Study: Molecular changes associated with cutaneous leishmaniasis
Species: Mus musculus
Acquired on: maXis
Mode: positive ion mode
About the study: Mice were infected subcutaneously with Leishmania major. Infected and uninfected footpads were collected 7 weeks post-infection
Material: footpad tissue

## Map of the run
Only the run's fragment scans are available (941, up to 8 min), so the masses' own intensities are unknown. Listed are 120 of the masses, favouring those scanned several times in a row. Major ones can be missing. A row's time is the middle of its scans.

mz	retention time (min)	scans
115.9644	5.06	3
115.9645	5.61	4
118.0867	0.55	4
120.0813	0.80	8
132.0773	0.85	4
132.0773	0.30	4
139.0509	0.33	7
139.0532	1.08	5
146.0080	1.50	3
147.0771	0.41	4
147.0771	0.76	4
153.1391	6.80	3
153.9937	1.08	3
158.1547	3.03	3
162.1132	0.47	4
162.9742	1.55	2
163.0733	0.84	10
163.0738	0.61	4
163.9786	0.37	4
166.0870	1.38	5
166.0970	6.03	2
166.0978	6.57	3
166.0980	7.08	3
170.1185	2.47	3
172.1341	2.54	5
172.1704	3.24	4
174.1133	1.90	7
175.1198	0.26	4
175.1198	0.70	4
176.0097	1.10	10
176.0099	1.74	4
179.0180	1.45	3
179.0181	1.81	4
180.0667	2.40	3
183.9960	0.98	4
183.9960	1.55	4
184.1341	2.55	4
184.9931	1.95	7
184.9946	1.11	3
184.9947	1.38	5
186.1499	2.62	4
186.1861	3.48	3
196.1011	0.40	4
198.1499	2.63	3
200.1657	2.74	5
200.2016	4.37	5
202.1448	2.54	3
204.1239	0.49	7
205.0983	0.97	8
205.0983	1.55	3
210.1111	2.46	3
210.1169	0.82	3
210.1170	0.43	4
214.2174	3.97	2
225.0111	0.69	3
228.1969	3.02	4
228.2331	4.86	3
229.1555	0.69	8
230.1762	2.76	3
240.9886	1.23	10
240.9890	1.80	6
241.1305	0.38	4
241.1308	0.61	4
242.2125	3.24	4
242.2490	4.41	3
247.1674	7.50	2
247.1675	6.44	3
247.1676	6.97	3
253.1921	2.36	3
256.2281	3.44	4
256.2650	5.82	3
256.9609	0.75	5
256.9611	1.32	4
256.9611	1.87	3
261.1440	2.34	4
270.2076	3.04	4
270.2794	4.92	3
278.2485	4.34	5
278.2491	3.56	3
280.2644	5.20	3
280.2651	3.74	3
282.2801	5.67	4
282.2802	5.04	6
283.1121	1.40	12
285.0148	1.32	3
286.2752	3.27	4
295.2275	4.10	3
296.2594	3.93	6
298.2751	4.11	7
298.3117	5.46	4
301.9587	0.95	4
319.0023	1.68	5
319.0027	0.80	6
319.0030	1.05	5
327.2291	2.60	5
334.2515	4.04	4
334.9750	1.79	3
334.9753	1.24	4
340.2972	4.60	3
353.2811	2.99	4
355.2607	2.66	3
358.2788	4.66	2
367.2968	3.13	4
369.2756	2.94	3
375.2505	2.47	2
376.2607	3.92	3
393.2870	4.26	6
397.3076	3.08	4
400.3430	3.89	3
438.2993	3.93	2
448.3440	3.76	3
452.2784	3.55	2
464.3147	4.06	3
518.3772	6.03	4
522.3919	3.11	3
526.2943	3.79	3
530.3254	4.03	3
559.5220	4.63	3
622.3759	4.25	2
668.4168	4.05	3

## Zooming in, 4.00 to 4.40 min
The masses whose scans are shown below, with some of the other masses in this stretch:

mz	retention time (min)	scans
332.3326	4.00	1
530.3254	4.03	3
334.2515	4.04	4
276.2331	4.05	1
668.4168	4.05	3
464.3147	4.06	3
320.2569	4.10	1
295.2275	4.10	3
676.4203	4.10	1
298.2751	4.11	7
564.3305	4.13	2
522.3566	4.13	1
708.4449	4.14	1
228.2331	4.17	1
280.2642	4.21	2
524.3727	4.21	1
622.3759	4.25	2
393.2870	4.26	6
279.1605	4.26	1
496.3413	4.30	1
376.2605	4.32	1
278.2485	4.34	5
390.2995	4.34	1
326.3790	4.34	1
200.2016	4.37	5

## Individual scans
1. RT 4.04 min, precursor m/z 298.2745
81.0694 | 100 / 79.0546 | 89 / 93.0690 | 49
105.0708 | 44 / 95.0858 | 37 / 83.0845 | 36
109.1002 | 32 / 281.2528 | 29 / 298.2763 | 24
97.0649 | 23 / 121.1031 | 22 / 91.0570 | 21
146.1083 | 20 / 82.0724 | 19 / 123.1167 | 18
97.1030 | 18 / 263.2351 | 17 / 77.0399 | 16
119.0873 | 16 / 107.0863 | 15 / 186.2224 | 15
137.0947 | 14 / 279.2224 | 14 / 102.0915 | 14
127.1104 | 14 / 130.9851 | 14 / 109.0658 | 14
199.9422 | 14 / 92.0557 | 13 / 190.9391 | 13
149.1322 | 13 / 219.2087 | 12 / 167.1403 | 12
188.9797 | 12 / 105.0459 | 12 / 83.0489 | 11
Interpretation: Ion C18H36NO2+, likely [M+H]+ of C18H35NO2; structure open.
Peaks:
298.2763 C18H36NO2+ precursor
263.2351 C18H31O+
219.2087 C16H27+
186.2224 C12H28N+
149.1322 C11H17+
137.0947 C9H13O+
127.1104 C8H15O+
123.1167 C9H15+
121.1031 C9H13+
119.0873 C9H11+
109.1002 C8H13+
109.0658 C7H9O+
107.0863 C8H11+
105.0708 C8H9+
102.0915 C5H12NO+
97.1030 C7H13+
97.0649 C6H9O+
95.0858 C7H11+
93.0690 C7H9+
83.0845 C6H11+
83.0489 C5H7O+
81.0694 C6H9+
79.0546 C6H7+
77.0399 C6H5+

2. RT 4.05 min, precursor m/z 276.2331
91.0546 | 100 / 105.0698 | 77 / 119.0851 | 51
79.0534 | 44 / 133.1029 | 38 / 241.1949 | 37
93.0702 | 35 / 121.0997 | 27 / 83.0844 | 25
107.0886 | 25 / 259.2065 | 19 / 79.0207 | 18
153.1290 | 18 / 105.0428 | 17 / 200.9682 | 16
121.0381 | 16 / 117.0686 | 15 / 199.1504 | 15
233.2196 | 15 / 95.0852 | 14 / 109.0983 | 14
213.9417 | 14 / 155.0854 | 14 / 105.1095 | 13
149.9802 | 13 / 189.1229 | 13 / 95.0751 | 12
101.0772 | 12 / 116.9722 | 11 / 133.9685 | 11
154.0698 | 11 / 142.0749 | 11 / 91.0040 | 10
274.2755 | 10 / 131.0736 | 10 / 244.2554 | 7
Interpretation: Precursor loses NH3 to 259.2065, H2O + NH3 to 241.1949. Formula candidates: C18H30NO+, score 0.89. If right, neutral C18H29NO, [M+H]+. Under C18H30NO+: assigned ions: 259.2065 C18H27O+, 241.1949 C18H25+, 199.1504 C15H19+, 153.1290 C10H17O+, 133.1029 C10H13+, 121.0997 C9H13+, 119.0851 C9H11+, 117.0686 C9H9+, 105.0698 C8H9+, 95.0852 C7H11+, 93.0702 C7H9+, 91.0546 C7H7+, 83.0844 C6H11+, 79.0534 C6H7+. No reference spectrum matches.

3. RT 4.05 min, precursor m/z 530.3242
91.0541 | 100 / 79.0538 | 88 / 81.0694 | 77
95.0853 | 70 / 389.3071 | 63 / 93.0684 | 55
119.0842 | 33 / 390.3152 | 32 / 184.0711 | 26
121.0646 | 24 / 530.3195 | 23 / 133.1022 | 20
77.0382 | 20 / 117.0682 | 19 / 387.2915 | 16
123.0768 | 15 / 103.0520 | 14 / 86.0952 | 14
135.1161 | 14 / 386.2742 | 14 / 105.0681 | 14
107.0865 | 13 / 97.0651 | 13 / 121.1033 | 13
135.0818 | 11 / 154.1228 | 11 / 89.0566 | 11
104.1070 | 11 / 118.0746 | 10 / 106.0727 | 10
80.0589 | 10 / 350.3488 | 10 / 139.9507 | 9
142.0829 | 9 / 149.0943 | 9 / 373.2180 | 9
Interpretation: The ion is C27H49NO7P+. Class: Glycerophospholipids.
Peaks:
530.3195 C27H49NO7P+ precursor
390.3152 C21H45NO3P+
389.3071 C25H41O3+
387.2915 C25H39O3+
373.2180 C19H34O5P+
154.1228 C9H16NO+
135.1161 C10H15+
135.0818 C9H11O+
133.1022 C10H13+
121.1033 C9H13+
121.0646 C8H9O+
119.0842 C9H11+
117.0682 C9H9+
107.0865 C8H11+
104.1070 C5H14NO+
97.0651 C6H9O+
95.0853 C7H11+
93.0684 C7H9+
91.0541 C7H7+
86.0952 C5H12N+
81.0694 C6H9+
79.0538 C6H7+
77.0382 C6H5+

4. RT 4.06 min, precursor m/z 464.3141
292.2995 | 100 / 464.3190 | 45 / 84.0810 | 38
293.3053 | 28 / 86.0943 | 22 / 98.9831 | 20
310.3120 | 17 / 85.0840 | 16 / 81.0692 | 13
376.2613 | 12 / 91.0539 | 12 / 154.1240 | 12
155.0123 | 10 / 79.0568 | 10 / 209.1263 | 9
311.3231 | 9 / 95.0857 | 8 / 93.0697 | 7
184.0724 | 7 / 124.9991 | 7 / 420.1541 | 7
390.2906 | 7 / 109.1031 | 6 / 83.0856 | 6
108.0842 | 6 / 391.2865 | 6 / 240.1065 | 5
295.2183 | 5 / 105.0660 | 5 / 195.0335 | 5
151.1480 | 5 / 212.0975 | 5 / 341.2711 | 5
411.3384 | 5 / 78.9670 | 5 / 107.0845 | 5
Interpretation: Probably LPE O-18:2, C23H46NO6P, as [M+H]+.
Peaks:
464.3190 C23H47NO6P+ precursor
376.2613 C19H39NO4P+
310.3120 C20H40NO+
292.2995 C20H38N+
184.0724 C5H15NO4P+
154.1240 C9H16NO+
151.1480 C11H19+
124.9991 C2H6O4P+
109.1031 C8H13+
107.0845 C8H11+
98.9831 H4O4P+
95.0857 C7H11+
93.0697 C7H9+
91.0539 C7H7+
84.0810 C5H10N+
83.0856 C6H11+
81.0692 C6H9+

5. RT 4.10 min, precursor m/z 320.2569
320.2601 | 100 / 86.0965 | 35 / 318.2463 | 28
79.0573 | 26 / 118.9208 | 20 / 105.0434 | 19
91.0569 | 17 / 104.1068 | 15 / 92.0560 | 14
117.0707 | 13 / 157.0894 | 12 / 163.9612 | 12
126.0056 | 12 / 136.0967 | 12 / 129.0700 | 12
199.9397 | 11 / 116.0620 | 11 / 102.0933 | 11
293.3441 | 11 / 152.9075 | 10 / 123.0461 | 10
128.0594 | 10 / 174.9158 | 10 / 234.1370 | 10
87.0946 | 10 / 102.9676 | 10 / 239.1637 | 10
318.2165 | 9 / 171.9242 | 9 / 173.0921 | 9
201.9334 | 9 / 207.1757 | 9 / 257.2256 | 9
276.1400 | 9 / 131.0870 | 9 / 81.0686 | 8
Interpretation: Elutes with scan 1, and together they fit one molecule, C18H35NO2, as [M+H]+ there and [M+Na]+ here. Without that clue: Ion formula probably C20H34NO2+. This scan alone may not settle the call.

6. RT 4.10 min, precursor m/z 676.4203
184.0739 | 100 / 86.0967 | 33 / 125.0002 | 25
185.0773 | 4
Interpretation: A weak lead: PC 26:3;O2, C34H62NO10P, [M+H]+.
Peaks:
125.0002 C2H6O4P+
86.0967 C5H12N+

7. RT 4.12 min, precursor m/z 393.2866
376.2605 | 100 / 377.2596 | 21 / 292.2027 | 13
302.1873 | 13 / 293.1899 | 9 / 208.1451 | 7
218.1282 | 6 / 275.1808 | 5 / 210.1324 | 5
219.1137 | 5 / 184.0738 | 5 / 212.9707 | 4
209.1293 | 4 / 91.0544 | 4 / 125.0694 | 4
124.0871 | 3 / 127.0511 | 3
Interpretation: Tentatively CC(C)(C)C(=O)Nc1cc(NC(=O)C(C)(C)C)cc(NC(=O)C(C)(C)C)c1 (C21H33N3O3, [M+NH4]+). Class: Benzene and substituted derivatives.
Peaks:
377.2596 C20H33N4O3+
376.2605 C21H34N3O3+
292.2027 C16H26N3O2+
219.1137 C12H15N2O2+
218.1282 C12H16N3O+
209.1293 C11H17N2O2+
208.1451 C11H18N3O+
91.0544 C7H7+
Chance of each structure for C21H33N3O3 [M+NH4]+:
CC(C)(C)C(=O)Nc1cc(NC(=O)C(C)(C)C)cc(NC(=O)C(C)(C)C)c1, p=0.62
N-[3,5-bis(2-methylbutanoylamino)phenyl]-2-methylbutanamide, CCC(C)C(=O)Nc1cc(NC(=O)C(C)CC)cc(NC(=O)C(C)CC)c1, p=0.05
none of these, p=0.33

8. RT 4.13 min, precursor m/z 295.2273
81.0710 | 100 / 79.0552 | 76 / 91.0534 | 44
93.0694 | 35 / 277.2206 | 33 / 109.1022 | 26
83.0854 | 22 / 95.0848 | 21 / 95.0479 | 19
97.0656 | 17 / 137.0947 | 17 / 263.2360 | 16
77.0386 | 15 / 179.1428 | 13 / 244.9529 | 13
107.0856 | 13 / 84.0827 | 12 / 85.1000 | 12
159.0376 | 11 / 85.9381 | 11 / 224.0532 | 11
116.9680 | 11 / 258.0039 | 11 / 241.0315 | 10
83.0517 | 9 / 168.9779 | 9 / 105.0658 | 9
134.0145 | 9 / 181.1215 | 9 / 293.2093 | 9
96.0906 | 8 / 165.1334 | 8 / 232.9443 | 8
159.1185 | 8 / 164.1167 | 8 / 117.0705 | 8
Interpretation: The ion is best explained as C18H31O3+.
Peaks:
181.1215 C11H17O2+
179.1428 C12H19O+
159.1185 C12H15+
137.0947 C9H13O+
117.0705 C9H9+
109.1022 C8H13+
107.0856 C8H11+
97.0656 C6H9O+
95.0848 C7H11+
95.0479 C6H7O+
93.0694 C7H9+
91.0534 C7H7+
85.1000 C6H13+
83.0854 C6H11+
81.0710 C6H9+
79.0552 C6H7+
77.0386 C6H5+

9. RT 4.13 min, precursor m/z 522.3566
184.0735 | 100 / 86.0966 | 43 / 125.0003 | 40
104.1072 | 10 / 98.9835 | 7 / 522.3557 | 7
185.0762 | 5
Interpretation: Fragments are those of a lysophosphatidylcholine. Mass fits LPC 18:1, C26H52NO7P, as [M+H]+.
Peaks:
522.3557 C26H53NO7P+ precursor
184.0735 C5H15NO4P+
125.0003 C2H6O4P+
104.1072 C5H14NO+
98.9835 H4O4P+
86.0966 C5H12N+

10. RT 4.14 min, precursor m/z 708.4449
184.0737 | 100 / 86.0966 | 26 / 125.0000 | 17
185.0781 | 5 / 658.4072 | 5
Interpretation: Ion formula probably C35H67NO11P+.
Peaks:
658.4072 C34H61NO9P+
184.0737 C5H15NO4P+
125.0000 C2H6O4P+
86.0966 C5H12N+

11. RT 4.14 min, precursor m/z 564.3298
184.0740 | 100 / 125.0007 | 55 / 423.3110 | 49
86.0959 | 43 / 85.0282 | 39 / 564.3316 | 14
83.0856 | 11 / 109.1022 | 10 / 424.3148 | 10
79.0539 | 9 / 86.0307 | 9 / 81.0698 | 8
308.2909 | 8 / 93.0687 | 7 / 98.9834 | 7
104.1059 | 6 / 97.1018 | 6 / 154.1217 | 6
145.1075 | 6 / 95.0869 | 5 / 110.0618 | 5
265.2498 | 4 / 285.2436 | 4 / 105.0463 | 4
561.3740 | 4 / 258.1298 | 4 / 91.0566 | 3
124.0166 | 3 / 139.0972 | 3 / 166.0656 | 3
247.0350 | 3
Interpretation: Ion formula probably C27H51NO9P+. Class: Glycerophospholipids.
Peaks:
564.3316 C27H51NO9P+ precursor
423.3110 C25H43O5+
285.2436 C17H33O3+
154.1217 C9H16NO+
125.0007 C2H6O4P+
110.0618 C6H8NO+
109.1022 C8H13+
104.1059 C5H14NO+
98.9834 H4O4P+
97.1018 C7H13+
95.0869 C7H11+
93.0687 C7H9+
86.0959 C5H12N+
85.0282 C4H5O2+
83.0856 C6H11+
81.0698 C6H9+
79.0539 C6H7+

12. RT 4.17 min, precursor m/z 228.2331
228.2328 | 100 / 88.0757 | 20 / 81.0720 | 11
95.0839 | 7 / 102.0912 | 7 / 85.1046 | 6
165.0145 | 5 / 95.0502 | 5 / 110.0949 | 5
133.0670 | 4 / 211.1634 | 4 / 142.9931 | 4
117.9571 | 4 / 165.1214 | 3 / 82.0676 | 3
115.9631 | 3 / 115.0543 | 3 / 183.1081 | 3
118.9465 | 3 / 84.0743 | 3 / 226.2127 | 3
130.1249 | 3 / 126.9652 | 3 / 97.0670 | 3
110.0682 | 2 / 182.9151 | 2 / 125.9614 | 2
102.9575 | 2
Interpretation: Ion C14H30NO+, likely [M+H]+ of C14H29NO; structure open.

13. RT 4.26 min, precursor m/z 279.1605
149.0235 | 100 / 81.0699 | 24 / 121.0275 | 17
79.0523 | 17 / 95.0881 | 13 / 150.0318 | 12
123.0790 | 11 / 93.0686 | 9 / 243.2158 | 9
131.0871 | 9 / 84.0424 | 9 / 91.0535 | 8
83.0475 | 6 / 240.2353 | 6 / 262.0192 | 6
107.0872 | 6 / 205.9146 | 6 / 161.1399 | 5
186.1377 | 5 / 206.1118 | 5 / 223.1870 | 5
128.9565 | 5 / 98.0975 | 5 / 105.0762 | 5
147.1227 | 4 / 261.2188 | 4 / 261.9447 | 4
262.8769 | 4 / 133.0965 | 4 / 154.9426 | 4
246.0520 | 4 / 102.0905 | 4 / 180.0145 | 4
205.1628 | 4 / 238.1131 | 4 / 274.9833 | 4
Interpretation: Tentatively Dibutyl phthalate, CCCCOC(=O)c1ccccc1C(=O)OCCCC or a related isomer (C16H22O4, [M+H]+). Class: Benzene and substituted derivatives.
Peaks:
149.0235 C8H5O3+
131.0871 C10H11+
123.0790 C8H11O+
121.0275 C7H5O2+
107.0872 C8H11+
93.0686 C7H9+
91.0535 C7H7+
83.0475 C5H7O+
81.0699 C6H9+
Chance of each structure for C16H22O4 [M+H]+:
Dibutyl phthalate, CCCCOC(=O)c1ccccc1C(=O)OCCCC, p=0.26
none of these, p=0.74

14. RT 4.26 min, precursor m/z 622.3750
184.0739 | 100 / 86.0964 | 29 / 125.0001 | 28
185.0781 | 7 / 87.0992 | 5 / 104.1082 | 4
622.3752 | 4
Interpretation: The ion is C30H57NO10P+. Class: Glycerophospholipids.
Peaks:
622.3752 C30H57NO10P+ precursor
125.0001 C2H6O4P+
104.1082 C5H14NO+
86.0964 C5H12N+

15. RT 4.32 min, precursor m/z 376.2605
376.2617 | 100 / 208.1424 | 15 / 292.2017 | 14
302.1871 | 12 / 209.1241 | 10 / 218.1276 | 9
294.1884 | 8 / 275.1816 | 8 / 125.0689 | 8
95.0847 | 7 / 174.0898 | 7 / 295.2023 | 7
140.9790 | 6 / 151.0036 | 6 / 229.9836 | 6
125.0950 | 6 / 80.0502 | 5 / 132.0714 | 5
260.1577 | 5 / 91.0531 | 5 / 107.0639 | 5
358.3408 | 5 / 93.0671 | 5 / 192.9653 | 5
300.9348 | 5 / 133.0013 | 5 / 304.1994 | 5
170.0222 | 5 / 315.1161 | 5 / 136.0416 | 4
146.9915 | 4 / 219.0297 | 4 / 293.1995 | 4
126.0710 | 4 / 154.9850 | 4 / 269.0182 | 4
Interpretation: This mass peaks at the same time as that of scan 7, and together they fit one molecule, C21H33N3O3, as [M+NH4]+ there and [M+H]+ here. That would make the ion C21H34N3O3+.
Peaks:
376.2617 C21H34N3O3+ precursor
304.1994 C17H26N3O2+
302.1871 C17H24N3O2+
295.2023 C16H27N2O3+
294.1884 C20H24NO+
292.2017 C16H26N3O2+
218.1276 C12H16N3O+
208.1424 C11H18N3O+
174.0898 C11H12NO+
95.0847 C7H11+
93.0671 C2H9N2O2+
91.0531 C7H7+
80.0502 C5H6N+
Chance of each structure for C21H33N3O3 [M+H]+:
CC(C)(C)C(=O)Nc1cc(NC(=O)C(C)(C)C)cc(NC(=O)C(C)(C)C)c1, p=0.27
none of these, p=0.73

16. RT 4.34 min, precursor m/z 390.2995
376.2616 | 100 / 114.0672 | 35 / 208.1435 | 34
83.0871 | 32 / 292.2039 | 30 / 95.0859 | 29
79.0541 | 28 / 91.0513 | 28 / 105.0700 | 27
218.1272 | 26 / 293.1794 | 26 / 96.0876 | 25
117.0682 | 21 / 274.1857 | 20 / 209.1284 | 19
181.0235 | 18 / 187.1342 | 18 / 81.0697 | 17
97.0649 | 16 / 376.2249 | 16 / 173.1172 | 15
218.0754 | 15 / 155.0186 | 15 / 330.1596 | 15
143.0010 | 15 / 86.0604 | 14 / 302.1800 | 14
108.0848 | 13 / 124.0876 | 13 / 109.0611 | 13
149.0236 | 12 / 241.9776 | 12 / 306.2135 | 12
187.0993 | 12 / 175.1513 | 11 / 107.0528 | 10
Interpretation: Ion formula probably C24H40NO3+. This scan alone may not settle the call. Some main peaks are unassigned, so the spectrum may be mixed.

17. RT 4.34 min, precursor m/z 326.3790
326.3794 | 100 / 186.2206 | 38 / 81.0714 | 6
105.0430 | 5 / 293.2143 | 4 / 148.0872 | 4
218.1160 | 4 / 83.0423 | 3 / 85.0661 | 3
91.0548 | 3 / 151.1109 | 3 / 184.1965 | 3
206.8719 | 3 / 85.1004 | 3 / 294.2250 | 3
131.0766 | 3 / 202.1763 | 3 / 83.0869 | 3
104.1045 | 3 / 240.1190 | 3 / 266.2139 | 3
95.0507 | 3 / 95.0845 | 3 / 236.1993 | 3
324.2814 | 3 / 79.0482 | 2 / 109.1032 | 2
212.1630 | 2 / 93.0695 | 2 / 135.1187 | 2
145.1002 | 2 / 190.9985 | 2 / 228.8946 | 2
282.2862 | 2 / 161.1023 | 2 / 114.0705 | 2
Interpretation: Tentatively Didecyl-dimethylammonium, CCCCCCCCCC[N+](C)(C)CCCCCCCCCC or a related isomer (C22H48N, [M]+). Class: Organonitrogen compounds.
Peaks:
326.3794 C22H48N+ precursor
186.2206 C12H28N+
85.1004 C6H13+
83.0869 C6H11+

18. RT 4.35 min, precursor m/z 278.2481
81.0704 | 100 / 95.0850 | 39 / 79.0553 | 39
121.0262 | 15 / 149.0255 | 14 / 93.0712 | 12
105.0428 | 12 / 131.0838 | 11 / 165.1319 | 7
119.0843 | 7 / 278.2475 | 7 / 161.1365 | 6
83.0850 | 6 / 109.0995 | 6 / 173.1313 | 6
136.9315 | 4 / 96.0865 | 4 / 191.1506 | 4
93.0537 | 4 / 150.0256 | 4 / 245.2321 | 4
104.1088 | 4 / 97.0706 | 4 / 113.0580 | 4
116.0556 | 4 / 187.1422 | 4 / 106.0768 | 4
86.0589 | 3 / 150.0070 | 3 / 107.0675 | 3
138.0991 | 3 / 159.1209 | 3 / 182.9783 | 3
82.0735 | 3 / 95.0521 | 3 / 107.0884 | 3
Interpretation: Ion formula probably C18H32NO+.
Peaks:
278.2475 C18H32NO+ precursor
119.0843 C9H11+
109.0995 C8H13+
95.0850 C7H11+
93.0712 C7H9+
83.0850 C6H11+
81.0704 C6H9+
79.0553 C6H7+

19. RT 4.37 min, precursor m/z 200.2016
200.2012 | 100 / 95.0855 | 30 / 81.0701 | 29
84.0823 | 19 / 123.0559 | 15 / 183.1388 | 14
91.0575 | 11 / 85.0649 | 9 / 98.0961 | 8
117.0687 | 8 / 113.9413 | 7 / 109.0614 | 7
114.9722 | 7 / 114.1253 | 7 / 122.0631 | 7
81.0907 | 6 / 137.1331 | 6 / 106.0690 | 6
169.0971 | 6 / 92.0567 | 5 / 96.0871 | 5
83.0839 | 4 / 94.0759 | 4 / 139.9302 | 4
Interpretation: Ion formula probably C12H26NO+.

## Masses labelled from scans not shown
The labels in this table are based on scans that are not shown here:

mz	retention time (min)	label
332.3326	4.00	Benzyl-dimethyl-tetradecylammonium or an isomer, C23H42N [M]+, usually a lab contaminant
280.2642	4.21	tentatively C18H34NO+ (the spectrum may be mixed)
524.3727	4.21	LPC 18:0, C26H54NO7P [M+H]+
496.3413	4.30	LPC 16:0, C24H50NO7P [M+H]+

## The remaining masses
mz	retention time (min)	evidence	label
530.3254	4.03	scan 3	C27H49NO7P+
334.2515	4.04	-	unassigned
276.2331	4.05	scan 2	unassigned
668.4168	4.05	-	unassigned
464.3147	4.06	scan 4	likely LPE O-18:2, C23H46NO6P [M+H]+
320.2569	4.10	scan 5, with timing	tentatively C20H34NO2+, though it may just be [M+Na]+ of the molecule that gives 298.2751 (C18H35NO2)
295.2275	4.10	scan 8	C18H31O3+
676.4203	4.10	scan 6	tentatively PC 26:3;O2, C34H62NO10P [M+H]+
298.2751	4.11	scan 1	probably C18H35NO2 [M+H]+
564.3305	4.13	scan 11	tentatively C27H51NO9P+
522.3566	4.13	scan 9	LPC 18:1, C26H52NO7P [M+H]+
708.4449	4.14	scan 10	tentatively C35H67NO11P+
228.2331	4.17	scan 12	probably C14H29NO [M+H]+
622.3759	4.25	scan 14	C30H57NO10P+
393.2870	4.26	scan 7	tentatively CC(C)(C)C(=O)Nc1cc(NC(=O)C(C)(C)C)cc(NC(=O)C(C)(C)C)c1, C21H33N3O3 [M+NH4]+, usually a lab contaminant
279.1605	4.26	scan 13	tentatively Dibutyl phthalate or an isomer, C16H22O4 [M+H]+, usually a lab contaminant
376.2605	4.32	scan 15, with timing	probably [M+H]+ of the molecule that gives 393.2870 (C21H33N3O3), usually a lab contaminant
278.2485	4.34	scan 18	tentatively C18H32NO+
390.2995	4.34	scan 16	tentatively C24H40NO3+ (the spectrum may be mixed)
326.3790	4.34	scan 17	tentatively Didecyl-dimethylammonium or an isomer, C22H48N [M]+, usually a lab contaminant
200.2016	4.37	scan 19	tentatively C12H26NO+

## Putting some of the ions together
- At 4.26 min, 2 masses probably come from one molecule, tentatively CC(C)(C)C(=O)Nc1cc(NC(=O)C(C)(C)C)cc(NC(=O)C(C)(C)C)c1 (C21H33N3O3), usually a lab contaminant: 393.2870 [M+NH4]+ and 376.2605 [M+H]+.